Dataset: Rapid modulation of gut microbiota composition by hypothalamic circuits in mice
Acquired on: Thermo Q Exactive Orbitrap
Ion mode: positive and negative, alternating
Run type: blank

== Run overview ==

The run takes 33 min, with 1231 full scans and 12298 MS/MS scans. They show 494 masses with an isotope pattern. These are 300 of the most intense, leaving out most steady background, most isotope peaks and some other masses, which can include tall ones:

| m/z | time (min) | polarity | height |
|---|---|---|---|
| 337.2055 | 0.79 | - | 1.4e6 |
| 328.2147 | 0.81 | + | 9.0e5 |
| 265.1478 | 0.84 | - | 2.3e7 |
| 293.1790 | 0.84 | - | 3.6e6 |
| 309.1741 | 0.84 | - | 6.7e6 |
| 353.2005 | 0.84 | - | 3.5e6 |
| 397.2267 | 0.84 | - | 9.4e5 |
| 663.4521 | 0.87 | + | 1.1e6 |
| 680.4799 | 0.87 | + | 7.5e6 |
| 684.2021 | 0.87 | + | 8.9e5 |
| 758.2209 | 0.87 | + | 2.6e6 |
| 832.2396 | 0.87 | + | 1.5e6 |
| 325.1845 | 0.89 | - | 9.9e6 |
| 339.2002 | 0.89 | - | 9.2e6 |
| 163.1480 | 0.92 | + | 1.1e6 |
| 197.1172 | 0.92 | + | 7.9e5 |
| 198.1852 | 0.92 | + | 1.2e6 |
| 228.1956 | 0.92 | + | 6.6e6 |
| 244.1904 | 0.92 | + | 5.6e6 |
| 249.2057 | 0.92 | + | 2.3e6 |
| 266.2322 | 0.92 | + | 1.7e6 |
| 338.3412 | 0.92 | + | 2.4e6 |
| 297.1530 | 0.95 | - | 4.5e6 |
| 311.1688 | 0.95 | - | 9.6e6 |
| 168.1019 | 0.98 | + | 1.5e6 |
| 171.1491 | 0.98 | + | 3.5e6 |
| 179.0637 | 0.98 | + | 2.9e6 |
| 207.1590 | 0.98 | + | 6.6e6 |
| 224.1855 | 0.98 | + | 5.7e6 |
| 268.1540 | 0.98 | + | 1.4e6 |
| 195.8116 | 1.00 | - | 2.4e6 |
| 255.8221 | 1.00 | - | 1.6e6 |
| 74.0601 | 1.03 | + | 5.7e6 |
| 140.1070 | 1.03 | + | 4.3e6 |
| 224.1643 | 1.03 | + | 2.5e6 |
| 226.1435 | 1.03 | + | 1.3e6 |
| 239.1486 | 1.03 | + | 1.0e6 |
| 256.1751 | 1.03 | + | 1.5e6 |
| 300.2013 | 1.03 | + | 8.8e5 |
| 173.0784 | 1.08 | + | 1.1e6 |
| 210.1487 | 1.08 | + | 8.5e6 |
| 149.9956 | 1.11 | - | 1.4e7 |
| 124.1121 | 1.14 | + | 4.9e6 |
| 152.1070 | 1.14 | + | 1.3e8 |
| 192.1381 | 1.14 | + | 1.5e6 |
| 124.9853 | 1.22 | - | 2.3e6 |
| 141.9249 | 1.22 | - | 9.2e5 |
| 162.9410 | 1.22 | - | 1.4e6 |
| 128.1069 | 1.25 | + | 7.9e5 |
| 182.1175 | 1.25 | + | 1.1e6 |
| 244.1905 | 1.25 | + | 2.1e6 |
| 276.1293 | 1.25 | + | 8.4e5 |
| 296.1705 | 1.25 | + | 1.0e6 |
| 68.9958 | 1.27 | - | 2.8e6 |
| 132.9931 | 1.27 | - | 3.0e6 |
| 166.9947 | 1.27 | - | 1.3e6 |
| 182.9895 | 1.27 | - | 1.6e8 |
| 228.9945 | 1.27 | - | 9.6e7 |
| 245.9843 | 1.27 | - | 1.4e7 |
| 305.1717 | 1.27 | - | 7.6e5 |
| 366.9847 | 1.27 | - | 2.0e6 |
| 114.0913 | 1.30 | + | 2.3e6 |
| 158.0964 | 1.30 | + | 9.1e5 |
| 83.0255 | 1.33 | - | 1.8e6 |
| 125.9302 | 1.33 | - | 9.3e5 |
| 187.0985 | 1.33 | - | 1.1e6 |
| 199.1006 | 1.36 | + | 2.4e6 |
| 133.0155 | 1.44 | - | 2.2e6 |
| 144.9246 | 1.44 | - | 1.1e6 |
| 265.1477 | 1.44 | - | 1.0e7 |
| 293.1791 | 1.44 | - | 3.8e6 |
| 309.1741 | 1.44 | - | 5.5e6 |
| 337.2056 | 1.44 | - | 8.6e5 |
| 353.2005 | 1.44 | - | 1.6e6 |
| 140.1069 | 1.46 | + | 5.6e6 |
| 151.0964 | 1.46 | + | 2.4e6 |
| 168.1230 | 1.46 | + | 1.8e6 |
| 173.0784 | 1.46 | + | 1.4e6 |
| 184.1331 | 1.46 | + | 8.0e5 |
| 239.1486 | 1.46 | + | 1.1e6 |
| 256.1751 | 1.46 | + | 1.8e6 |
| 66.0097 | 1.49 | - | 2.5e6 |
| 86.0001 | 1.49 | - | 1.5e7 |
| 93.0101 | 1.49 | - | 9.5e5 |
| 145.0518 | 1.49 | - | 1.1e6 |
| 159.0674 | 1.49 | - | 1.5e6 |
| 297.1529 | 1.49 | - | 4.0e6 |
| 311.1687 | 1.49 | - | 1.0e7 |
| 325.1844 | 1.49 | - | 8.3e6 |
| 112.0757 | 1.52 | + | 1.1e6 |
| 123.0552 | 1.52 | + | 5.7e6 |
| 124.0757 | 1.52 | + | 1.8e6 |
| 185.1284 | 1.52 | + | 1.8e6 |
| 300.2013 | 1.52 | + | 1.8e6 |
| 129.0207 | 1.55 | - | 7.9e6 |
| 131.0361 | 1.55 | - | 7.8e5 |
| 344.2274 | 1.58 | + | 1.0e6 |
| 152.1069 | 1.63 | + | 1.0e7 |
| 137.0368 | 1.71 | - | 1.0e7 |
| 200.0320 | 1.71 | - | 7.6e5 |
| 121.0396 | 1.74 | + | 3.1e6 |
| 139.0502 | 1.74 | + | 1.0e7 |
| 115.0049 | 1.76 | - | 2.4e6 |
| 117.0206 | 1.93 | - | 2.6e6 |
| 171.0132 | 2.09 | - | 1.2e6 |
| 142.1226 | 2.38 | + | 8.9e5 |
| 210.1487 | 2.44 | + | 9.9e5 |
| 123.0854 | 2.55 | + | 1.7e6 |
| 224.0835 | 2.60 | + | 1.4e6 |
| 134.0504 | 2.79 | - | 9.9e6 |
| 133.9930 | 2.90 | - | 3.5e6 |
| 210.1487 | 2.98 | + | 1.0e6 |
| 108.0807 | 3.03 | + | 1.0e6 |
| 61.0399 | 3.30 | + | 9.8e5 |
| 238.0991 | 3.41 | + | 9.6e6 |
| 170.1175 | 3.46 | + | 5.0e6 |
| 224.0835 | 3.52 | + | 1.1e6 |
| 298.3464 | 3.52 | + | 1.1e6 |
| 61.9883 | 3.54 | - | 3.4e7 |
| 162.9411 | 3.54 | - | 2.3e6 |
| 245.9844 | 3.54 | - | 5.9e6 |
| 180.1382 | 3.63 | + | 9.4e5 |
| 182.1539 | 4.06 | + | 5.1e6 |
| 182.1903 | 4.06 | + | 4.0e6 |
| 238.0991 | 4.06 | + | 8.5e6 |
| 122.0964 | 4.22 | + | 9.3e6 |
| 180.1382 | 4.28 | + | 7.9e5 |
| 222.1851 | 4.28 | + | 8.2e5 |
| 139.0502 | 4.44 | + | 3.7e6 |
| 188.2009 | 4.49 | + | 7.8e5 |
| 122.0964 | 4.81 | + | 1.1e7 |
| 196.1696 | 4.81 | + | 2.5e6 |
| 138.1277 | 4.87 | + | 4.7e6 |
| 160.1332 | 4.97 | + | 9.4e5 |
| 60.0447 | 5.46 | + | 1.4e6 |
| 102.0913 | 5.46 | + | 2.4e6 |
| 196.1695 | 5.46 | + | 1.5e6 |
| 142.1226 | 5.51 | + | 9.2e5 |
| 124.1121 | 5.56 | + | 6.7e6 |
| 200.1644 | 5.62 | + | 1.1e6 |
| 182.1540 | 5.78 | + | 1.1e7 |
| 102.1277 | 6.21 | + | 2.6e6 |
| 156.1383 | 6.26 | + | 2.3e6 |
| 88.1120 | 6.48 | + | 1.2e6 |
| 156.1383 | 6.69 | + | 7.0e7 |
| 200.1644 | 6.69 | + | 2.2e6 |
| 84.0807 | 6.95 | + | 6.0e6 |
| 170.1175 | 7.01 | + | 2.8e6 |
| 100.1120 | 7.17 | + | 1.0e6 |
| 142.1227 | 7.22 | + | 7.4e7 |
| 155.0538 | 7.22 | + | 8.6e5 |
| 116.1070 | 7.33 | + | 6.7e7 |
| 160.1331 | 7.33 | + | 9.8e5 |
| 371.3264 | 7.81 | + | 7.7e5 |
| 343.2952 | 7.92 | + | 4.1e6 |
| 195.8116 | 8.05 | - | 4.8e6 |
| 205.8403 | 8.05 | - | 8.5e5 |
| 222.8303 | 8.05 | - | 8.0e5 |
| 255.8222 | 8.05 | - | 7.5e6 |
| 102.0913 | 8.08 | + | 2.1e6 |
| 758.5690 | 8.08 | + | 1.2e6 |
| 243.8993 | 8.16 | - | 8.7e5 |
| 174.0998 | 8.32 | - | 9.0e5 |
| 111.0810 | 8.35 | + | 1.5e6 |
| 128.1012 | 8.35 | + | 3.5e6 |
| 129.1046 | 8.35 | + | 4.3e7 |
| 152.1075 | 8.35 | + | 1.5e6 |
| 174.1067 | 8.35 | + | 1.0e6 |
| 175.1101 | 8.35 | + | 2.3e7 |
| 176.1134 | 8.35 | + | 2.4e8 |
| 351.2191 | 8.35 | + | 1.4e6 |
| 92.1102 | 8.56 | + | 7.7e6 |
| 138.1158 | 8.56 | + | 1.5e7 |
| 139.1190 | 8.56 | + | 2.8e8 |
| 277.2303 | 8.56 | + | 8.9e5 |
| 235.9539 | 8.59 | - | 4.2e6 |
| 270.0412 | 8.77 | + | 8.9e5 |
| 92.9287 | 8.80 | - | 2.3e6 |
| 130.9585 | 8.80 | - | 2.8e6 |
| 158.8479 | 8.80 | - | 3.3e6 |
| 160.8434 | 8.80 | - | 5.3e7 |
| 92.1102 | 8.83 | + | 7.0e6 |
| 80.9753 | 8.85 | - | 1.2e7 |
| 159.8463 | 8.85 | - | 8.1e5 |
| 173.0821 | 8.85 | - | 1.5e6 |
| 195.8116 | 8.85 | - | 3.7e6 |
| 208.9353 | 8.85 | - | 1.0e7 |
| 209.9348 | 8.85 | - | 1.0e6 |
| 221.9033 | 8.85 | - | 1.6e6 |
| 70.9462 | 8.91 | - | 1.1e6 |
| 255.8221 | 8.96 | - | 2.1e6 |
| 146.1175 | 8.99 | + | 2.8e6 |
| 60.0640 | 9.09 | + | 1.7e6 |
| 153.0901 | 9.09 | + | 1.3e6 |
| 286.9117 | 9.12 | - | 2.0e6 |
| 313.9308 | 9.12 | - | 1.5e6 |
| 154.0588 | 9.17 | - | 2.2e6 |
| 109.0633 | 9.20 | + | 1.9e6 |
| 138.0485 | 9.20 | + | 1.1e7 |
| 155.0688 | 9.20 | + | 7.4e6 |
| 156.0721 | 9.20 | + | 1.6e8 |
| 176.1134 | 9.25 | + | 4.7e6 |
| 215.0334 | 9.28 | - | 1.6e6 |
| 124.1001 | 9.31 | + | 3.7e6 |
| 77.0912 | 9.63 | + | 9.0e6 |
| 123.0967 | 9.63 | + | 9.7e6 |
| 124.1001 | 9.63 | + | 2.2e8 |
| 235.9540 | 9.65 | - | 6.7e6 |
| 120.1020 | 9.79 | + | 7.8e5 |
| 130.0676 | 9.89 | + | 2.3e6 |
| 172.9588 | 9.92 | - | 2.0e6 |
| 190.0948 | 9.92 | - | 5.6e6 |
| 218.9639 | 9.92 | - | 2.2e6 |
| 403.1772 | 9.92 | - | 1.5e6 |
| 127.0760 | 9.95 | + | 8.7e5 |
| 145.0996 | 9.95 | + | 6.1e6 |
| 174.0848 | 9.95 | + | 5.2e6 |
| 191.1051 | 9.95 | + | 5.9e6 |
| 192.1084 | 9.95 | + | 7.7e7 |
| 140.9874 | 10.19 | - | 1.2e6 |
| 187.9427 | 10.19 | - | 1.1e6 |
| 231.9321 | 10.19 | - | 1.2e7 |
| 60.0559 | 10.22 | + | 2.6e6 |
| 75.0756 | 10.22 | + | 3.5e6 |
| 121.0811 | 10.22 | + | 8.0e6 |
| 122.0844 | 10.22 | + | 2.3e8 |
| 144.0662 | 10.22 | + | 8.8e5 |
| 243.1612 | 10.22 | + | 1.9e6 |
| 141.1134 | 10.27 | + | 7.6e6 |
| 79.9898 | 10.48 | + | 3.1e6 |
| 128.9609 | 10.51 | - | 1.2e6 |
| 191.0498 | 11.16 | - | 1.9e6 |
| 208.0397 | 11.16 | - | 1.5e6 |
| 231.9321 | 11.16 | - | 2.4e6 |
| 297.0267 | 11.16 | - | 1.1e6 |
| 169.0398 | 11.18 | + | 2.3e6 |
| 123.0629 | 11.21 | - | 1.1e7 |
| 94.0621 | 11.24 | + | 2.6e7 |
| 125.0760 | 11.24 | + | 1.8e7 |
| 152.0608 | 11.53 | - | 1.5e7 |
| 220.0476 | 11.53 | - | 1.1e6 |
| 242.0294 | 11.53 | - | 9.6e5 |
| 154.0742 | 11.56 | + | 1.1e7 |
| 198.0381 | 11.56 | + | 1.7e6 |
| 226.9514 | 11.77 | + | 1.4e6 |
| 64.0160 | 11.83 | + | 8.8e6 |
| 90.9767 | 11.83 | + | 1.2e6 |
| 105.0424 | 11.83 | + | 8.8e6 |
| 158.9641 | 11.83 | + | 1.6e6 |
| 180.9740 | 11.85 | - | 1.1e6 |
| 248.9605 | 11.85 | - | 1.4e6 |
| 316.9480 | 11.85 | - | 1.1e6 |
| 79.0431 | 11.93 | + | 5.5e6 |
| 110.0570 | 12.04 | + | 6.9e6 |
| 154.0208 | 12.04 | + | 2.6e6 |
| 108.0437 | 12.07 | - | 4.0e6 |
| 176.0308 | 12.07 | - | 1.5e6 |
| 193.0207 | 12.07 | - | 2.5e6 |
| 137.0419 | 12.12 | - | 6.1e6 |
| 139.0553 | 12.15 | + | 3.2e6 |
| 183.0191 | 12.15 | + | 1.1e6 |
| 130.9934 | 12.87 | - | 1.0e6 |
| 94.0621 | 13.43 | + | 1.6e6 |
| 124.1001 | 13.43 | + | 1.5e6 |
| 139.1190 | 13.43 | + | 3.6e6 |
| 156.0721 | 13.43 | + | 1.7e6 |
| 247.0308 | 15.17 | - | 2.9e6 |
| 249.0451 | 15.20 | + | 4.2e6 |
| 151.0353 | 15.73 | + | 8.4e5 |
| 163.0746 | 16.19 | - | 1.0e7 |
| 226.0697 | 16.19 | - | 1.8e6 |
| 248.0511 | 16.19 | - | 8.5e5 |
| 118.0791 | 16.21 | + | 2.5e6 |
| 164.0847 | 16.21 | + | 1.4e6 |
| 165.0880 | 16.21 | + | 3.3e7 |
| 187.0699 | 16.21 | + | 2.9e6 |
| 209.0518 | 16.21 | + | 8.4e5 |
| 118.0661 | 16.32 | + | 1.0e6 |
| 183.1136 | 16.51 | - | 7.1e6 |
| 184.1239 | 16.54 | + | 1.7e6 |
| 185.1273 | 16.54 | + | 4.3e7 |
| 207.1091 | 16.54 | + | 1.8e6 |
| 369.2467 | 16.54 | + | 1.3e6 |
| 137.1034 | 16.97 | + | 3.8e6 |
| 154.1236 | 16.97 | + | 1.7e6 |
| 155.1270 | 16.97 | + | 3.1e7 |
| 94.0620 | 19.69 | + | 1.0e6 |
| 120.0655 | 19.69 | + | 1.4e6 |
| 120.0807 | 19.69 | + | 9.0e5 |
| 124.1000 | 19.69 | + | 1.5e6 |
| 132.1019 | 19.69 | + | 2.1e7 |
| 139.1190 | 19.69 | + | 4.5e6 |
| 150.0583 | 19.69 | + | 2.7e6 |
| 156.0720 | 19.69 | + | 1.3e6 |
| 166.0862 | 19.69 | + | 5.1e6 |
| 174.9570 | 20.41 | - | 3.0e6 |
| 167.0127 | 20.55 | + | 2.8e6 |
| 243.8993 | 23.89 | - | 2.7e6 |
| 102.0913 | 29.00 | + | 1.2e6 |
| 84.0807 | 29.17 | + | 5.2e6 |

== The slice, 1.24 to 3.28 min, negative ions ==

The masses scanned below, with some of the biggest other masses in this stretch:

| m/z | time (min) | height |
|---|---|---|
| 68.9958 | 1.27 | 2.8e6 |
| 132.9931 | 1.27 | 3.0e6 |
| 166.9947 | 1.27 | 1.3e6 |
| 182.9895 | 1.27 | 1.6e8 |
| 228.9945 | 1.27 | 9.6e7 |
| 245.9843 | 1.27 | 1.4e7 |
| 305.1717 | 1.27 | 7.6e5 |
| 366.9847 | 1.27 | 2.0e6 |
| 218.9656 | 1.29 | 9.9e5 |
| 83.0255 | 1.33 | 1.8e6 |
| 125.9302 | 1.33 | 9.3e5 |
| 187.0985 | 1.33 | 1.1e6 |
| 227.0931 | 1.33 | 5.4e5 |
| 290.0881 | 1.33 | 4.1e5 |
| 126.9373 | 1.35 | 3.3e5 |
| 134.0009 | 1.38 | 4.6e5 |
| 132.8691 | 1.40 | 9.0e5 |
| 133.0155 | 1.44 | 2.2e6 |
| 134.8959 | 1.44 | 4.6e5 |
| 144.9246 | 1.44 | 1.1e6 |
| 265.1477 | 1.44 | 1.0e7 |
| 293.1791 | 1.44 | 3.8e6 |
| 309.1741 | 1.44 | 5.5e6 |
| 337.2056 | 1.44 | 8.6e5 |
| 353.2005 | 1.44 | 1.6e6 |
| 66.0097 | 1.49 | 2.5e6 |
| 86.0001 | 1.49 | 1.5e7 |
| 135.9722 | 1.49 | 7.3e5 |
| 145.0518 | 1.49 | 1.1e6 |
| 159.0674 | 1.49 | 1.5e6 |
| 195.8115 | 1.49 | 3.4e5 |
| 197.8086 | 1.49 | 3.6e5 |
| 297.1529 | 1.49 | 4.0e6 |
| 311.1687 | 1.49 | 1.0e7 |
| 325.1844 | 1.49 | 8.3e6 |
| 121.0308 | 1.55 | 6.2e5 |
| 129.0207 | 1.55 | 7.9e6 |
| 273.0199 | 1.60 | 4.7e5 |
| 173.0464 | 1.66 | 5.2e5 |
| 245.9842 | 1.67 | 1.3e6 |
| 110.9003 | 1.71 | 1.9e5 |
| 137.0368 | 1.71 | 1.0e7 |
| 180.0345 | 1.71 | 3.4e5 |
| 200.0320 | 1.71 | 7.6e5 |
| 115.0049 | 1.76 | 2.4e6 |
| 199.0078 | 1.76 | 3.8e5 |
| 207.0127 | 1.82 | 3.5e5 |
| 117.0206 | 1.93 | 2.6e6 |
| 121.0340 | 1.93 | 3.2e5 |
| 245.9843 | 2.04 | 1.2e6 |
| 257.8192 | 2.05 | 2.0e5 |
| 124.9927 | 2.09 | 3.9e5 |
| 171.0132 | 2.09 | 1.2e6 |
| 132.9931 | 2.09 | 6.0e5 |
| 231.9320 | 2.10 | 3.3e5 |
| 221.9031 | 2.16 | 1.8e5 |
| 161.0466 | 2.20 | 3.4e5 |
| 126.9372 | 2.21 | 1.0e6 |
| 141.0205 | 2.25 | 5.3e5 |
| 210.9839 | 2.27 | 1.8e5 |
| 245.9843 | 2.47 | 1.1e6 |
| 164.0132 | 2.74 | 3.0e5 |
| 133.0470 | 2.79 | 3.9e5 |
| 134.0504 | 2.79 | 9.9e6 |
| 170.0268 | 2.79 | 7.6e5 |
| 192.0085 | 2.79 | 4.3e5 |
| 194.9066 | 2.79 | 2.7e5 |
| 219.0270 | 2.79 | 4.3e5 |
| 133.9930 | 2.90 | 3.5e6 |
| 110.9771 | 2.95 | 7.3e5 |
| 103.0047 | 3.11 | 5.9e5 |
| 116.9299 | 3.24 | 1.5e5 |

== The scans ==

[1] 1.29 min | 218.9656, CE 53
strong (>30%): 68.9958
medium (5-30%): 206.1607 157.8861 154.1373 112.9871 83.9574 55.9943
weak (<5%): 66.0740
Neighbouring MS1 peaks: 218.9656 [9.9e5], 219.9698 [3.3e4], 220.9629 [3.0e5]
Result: [M+Cl]- of C3H2F6O2, probably 1,1,1,3,3,3-hexafluoropropane-2,2-diol, OC(O)(C(F)(F)F)C(F)(F)F. A better scan would help confirm this.
Chance of each structure for C3H2F6O2 [M+Cl]-:
- 1,1,1,3,3,3-hexafluoropropane-2,2-diol, OC(O)(C(F)(F)F)C(F)(F)F 76%
- none of these 24%

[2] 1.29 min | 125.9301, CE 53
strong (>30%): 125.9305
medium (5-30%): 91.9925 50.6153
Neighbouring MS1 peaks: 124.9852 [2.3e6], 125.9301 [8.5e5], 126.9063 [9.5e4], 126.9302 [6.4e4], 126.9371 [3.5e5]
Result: Reads as inorganic or metal-containing ion. A better scan would help confirm this.

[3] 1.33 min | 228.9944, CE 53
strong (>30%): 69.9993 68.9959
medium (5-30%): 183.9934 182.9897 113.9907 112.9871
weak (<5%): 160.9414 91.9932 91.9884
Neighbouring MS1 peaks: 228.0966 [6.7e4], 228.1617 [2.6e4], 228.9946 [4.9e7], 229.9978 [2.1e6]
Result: Composition C4H3F6O4-; not identified further. Likely class: Organooxygen compounds. A better scan would help confirm this.

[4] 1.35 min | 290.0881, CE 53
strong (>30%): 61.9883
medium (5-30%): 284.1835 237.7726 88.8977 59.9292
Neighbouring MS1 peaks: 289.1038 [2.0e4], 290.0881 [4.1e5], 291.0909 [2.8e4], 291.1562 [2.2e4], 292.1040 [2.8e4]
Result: Composition C11H16NO8-; not identified further.

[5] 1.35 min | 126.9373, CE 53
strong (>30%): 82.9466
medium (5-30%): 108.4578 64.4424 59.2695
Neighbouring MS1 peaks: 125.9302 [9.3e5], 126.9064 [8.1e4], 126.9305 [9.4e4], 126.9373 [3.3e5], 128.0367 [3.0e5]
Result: Reads as inorganic or metal-containing ion. A better scan would help confirm this.

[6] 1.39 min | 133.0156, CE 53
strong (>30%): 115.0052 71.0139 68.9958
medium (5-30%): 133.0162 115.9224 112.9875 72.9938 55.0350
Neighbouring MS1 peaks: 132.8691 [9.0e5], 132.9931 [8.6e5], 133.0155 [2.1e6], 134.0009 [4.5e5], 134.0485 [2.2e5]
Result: Precursor loses H2O to 115.0052, C2H4O2 to 72.9938.

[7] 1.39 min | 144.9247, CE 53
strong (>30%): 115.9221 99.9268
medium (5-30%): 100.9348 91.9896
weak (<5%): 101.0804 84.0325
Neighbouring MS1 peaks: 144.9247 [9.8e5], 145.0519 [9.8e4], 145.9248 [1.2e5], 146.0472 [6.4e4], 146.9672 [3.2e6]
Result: Reads as inorganic or metal-containing ion.

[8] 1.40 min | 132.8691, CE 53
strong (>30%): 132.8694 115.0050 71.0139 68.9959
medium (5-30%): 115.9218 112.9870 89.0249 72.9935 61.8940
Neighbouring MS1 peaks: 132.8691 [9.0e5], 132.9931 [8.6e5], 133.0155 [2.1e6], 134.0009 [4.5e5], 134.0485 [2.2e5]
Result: Not annotated. The spectrum may be mixed.

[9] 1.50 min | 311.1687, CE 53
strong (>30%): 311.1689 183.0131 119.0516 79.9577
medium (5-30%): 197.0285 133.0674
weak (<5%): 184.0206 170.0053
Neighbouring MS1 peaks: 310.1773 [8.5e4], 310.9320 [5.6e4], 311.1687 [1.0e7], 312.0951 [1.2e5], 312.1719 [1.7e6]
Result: Fragments: 197.0285 C9H9O3S-, 183.0131 C8H7O3S-. Ion C17H27O3S-, likely [M-H]- of C17H28O3S; structure open.
Chance of each structure for C17H28O3S [M-H]-:
- 4-undecan-3-ylbenzenesulfonic acid, CCCCCCCCC(CC)c1ccc(S(=O)(=O)O)cc1 14%
- 4-undecan-2-ylbenzenesulfonic acid, CCCCCCCCCC(C)c1ccc(S(=O)(=O)O)cc1 8%
- none of these 78%

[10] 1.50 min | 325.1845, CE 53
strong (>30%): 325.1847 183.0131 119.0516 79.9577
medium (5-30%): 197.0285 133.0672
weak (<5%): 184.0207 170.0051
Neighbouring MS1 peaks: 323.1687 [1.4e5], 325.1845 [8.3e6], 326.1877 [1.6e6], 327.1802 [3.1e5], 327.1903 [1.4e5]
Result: Fragment formulas: 197.0285 C9H9O3S-, 183.0131 C8H7O3S-. Ion C18H29O3S-, likely [M-H]- of C18H30O3S; structure open.
Chance of each structure for C18H30O3S [M-H]-:
- 4-dodecan-3-ylbenzenesulfonic acid, CCCCCCCCCC(CC)c1ccc(S(=O)(=O)O)cc1 14%
- 2-dodecan-3-ylbenzenesulfonic acid, CCCCCCCCCC(CC)c1ccccc1S(=O)(=O)O 5%
- 4-dodecan-2-ylbenzenesulfonic acid, CCCCCCCCCCC(C)c1ccc(S(=O)(=O)O)cc1 5%
- none of these 76%

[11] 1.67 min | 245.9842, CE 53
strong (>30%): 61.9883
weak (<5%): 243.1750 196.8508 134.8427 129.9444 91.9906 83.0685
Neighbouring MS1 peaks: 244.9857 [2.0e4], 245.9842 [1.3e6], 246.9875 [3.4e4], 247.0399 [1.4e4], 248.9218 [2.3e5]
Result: Ranked ion formulas (unconfirmed): C4H9NO7PS- 0.65.

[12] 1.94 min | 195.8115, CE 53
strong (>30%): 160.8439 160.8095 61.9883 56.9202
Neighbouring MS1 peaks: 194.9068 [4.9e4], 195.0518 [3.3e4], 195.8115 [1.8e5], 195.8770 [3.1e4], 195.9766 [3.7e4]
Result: Reads as inorganic or metal-containing ion.

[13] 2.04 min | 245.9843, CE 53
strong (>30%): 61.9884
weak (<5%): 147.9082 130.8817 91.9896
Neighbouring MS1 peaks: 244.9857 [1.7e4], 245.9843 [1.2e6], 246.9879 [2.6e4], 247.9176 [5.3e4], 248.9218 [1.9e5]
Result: Ranked ion formulas (unconfirmed): C4H9NO7PS- 0.49.

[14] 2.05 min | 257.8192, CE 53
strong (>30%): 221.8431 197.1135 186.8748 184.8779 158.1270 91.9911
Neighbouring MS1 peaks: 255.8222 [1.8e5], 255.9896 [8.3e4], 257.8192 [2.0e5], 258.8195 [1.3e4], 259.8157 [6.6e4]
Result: Reads as inorganic or metal-containing ion.

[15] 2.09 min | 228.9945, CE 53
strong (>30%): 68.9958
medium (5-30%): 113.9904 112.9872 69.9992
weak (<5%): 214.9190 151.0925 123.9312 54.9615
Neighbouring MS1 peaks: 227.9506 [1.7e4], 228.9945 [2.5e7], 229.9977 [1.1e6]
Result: Composition C4H3F6O4-; not identified further. A better scan would help confirm this.

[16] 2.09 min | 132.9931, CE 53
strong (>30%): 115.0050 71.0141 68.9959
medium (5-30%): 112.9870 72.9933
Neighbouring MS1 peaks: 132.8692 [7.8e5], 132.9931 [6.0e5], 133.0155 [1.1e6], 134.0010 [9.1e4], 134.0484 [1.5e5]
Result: Unassigned. The spectrum may be mixed.

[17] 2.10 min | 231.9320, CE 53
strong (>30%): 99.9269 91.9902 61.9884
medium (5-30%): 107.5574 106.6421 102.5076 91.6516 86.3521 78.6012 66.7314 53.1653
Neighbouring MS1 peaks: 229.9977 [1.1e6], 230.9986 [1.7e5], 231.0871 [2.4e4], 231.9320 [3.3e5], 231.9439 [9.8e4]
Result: Reads as inorganic or metal-containing ion. A better scan would help confirm this.

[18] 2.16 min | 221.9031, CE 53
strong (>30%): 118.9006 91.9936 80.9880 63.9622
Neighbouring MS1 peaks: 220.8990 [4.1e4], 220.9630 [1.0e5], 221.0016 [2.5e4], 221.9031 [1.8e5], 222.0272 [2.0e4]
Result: Reads as inorganic or metal-containing ion.

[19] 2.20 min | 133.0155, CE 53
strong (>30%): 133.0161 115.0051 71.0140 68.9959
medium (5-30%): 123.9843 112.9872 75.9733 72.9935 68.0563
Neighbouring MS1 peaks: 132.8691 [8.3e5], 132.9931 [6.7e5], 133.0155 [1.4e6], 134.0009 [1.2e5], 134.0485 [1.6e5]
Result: Precursor loses H2O to 115.0051. The spectrum may be mixed.

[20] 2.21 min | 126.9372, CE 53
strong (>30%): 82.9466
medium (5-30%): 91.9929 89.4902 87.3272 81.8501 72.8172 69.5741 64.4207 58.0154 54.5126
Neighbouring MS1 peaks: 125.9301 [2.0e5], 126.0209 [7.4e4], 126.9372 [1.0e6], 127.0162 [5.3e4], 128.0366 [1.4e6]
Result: Reads as inorganic or metal-containing ion. A better scan would help confirm this.

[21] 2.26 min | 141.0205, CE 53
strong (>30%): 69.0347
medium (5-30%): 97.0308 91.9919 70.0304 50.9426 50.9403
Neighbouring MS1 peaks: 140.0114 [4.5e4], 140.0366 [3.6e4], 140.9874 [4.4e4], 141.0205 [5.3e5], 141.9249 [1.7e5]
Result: Precursor loses CO2 to 97.0308.

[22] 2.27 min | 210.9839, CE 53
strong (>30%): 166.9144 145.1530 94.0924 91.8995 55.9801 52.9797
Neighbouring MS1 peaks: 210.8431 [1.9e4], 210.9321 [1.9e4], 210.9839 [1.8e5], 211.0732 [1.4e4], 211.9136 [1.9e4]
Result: Reads as inorganic or metal-containing ion.

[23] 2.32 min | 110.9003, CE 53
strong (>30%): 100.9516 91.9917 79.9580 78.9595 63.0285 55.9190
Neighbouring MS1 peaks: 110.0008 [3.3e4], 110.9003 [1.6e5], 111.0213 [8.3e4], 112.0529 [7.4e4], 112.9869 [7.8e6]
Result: Reads as inorganic or metal-containing ion.

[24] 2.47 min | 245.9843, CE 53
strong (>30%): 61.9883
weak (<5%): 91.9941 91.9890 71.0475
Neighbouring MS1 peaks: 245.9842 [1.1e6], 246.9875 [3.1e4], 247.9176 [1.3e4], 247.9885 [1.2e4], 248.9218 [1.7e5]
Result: Ranked ion formulas (unconfirmed): C4H9NO7PS- 0.59.

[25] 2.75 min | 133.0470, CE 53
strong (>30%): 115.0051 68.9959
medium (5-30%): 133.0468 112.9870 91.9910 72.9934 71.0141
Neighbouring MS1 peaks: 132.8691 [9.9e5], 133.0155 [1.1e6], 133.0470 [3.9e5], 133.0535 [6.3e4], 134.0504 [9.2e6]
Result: Unassigned. The spectrum may be mixed.

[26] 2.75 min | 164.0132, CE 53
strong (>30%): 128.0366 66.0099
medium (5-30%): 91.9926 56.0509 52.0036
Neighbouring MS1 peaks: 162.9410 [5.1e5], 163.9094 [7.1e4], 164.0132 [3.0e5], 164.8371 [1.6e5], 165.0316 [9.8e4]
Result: Precursor loses HCl to 128.0366.

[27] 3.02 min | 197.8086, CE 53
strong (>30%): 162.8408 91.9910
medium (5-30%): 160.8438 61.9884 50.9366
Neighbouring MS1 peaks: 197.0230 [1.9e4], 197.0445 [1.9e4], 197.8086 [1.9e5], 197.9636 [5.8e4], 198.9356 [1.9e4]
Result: Reads as inorganic or metal-containing ion.

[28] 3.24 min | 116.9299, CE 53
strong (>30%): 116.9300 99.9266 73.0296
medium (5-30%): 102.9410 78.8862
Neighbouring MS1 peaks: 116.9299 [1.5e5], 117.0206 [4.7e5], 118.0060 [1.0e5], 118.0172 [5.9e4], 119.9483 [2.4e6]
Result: Reads as inorganic or metal-containing ion. The spectrum may be mixed.

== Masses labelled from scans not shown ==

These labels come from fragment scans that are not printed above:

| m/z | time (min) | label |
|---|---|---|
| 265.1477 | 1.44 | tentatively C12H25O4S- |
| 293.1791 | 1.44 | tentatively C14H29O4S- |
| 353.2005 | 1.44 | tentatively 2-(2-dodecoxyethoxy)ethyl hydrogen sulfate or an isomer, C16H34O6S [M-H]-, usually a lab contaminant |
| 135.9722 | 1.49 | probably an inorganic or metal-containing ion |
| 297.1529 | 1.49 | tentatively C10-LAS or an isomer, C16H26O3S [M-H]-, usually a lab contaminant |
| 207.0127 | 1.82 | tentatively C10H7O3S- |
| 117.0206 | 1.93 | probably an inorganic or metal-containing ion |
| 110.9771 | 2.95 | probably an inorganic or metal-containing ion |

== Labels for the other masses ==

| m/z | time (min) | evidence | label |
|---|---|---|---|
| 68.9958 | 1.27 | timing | probably an in-source fragment of the molecule that gives 228.9945 (C4H3F6O4-) |
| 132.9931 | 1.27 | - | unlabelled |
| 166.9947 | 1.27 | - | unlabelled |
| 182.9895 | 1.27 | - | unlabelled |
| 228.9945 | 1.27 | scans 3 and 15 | probably C4H3F6O4- |
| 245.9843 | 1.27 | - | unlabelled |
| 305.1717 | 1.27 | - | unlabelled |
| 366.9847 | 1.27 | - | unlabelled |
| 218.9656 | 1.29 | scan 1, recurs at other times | likely 1,1,1,3,3,3-hexafluoropropane-2,2-diol, C3H2F6O2 [M+Cl]-, usually a lab contaminant (perhaps background, or a peak's tail) |
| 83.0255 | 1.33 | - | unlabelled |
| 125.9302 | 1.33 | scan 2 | probably an inorganic or metal-containing ion |
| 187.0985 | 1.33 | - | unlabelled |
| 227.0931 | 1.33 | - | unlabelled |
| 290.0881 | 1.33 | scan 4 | C11H16NO8- |
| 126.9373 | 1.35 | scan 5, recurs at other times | probably an inorganic or metal-containing ion (perhaps background, or a peak's tail) |
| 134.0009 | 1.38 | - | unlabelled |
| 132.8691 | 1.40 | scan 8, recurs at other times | unlabelled (perhaps background, or a peak's tail) |
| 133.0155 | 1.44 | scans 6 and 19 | unlabelled |
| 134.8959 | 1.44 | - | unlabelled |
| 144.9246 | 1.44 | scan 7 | probably an inorganic or metal-containing ion |
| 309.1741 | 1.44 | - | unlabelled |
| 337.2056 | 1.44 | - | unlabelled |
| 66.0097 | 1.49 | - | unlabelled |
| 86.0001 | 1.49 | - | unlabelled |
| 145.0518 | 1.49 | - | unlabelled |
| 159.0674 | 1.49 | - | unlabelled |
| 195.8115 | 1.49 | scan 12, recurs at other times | probably an inorganic or metal-containing ion (perhaps background, or a peak's tail) |
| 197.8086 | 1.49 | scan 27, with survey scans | probably an isotope peak of 195.8115 |
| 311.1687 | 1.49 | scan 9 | probably C17H28O3S [M-H]- |
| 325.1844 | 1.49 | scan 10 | probably C18H30O3S [M-H]- |
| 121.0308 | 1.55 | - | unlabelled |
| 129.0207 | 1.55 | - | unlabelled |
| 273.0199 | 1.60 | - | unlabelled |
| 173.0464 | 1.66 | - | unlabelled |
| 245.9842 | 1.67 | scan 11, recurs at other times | unlabelled (perhaps background, or a peak's tail) |
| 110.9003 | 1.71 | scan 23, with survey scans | probably an isotope peak of 108.9032 |
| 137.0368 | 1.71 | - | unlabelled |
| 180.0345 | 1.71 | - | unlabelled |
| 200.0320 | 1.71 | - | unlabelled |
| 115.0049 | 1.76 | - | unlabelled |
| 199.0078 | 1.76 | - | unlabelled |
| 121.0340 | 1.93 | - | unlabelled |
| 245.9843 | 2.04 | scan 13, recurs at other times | unlabelled (perhaps background, or a peak's tail) |
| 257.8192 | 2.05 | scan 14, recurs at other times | probably an inorganic or metal-containing ion (perhaps background, or a peak's tail) |
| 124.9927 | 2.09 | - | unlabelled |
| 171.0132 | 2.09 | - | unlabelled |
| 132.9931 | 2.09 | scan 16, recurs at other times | unlabelled (perhaps background, or a peak's tail) |
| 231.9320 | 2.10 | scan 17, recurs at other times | probably an inorganic or metal-containing ion (perhaps background, or a peak's tail) |
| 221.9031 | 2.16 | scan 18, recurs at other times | probably an inorganic or metal-containing ion (perhaps background, or a peak's tail) |
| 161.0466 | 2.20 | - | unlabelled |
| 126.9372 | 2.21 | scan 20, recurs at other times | probably an inorganic or metal-containing ion (perhaps background, or a peak's tail) |
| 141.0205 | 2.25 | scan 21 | unlabelled |
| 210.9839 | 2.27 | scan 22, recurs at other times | probably an inorganic or metal-containing ion (perhaps background, or a peak's tail) |
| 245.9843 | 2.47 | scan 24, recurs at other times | unlabelled (perhaps background, or a peak's tail) |
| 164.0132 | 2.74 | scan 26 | unlabelled |
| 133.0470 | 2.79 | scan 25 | unlabelled |
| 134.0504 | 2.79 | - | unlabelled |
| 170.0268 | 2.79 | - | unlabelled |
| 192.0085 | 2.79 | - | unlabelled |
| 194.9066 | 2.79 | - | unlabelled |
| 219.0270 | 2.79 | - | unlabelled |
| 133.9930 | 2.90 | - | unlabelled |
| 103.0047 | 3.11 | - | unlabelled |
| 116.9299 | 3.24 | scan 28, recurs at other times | probably an inorganic or metal-containing ion (perhaps background, or a peak's tail) |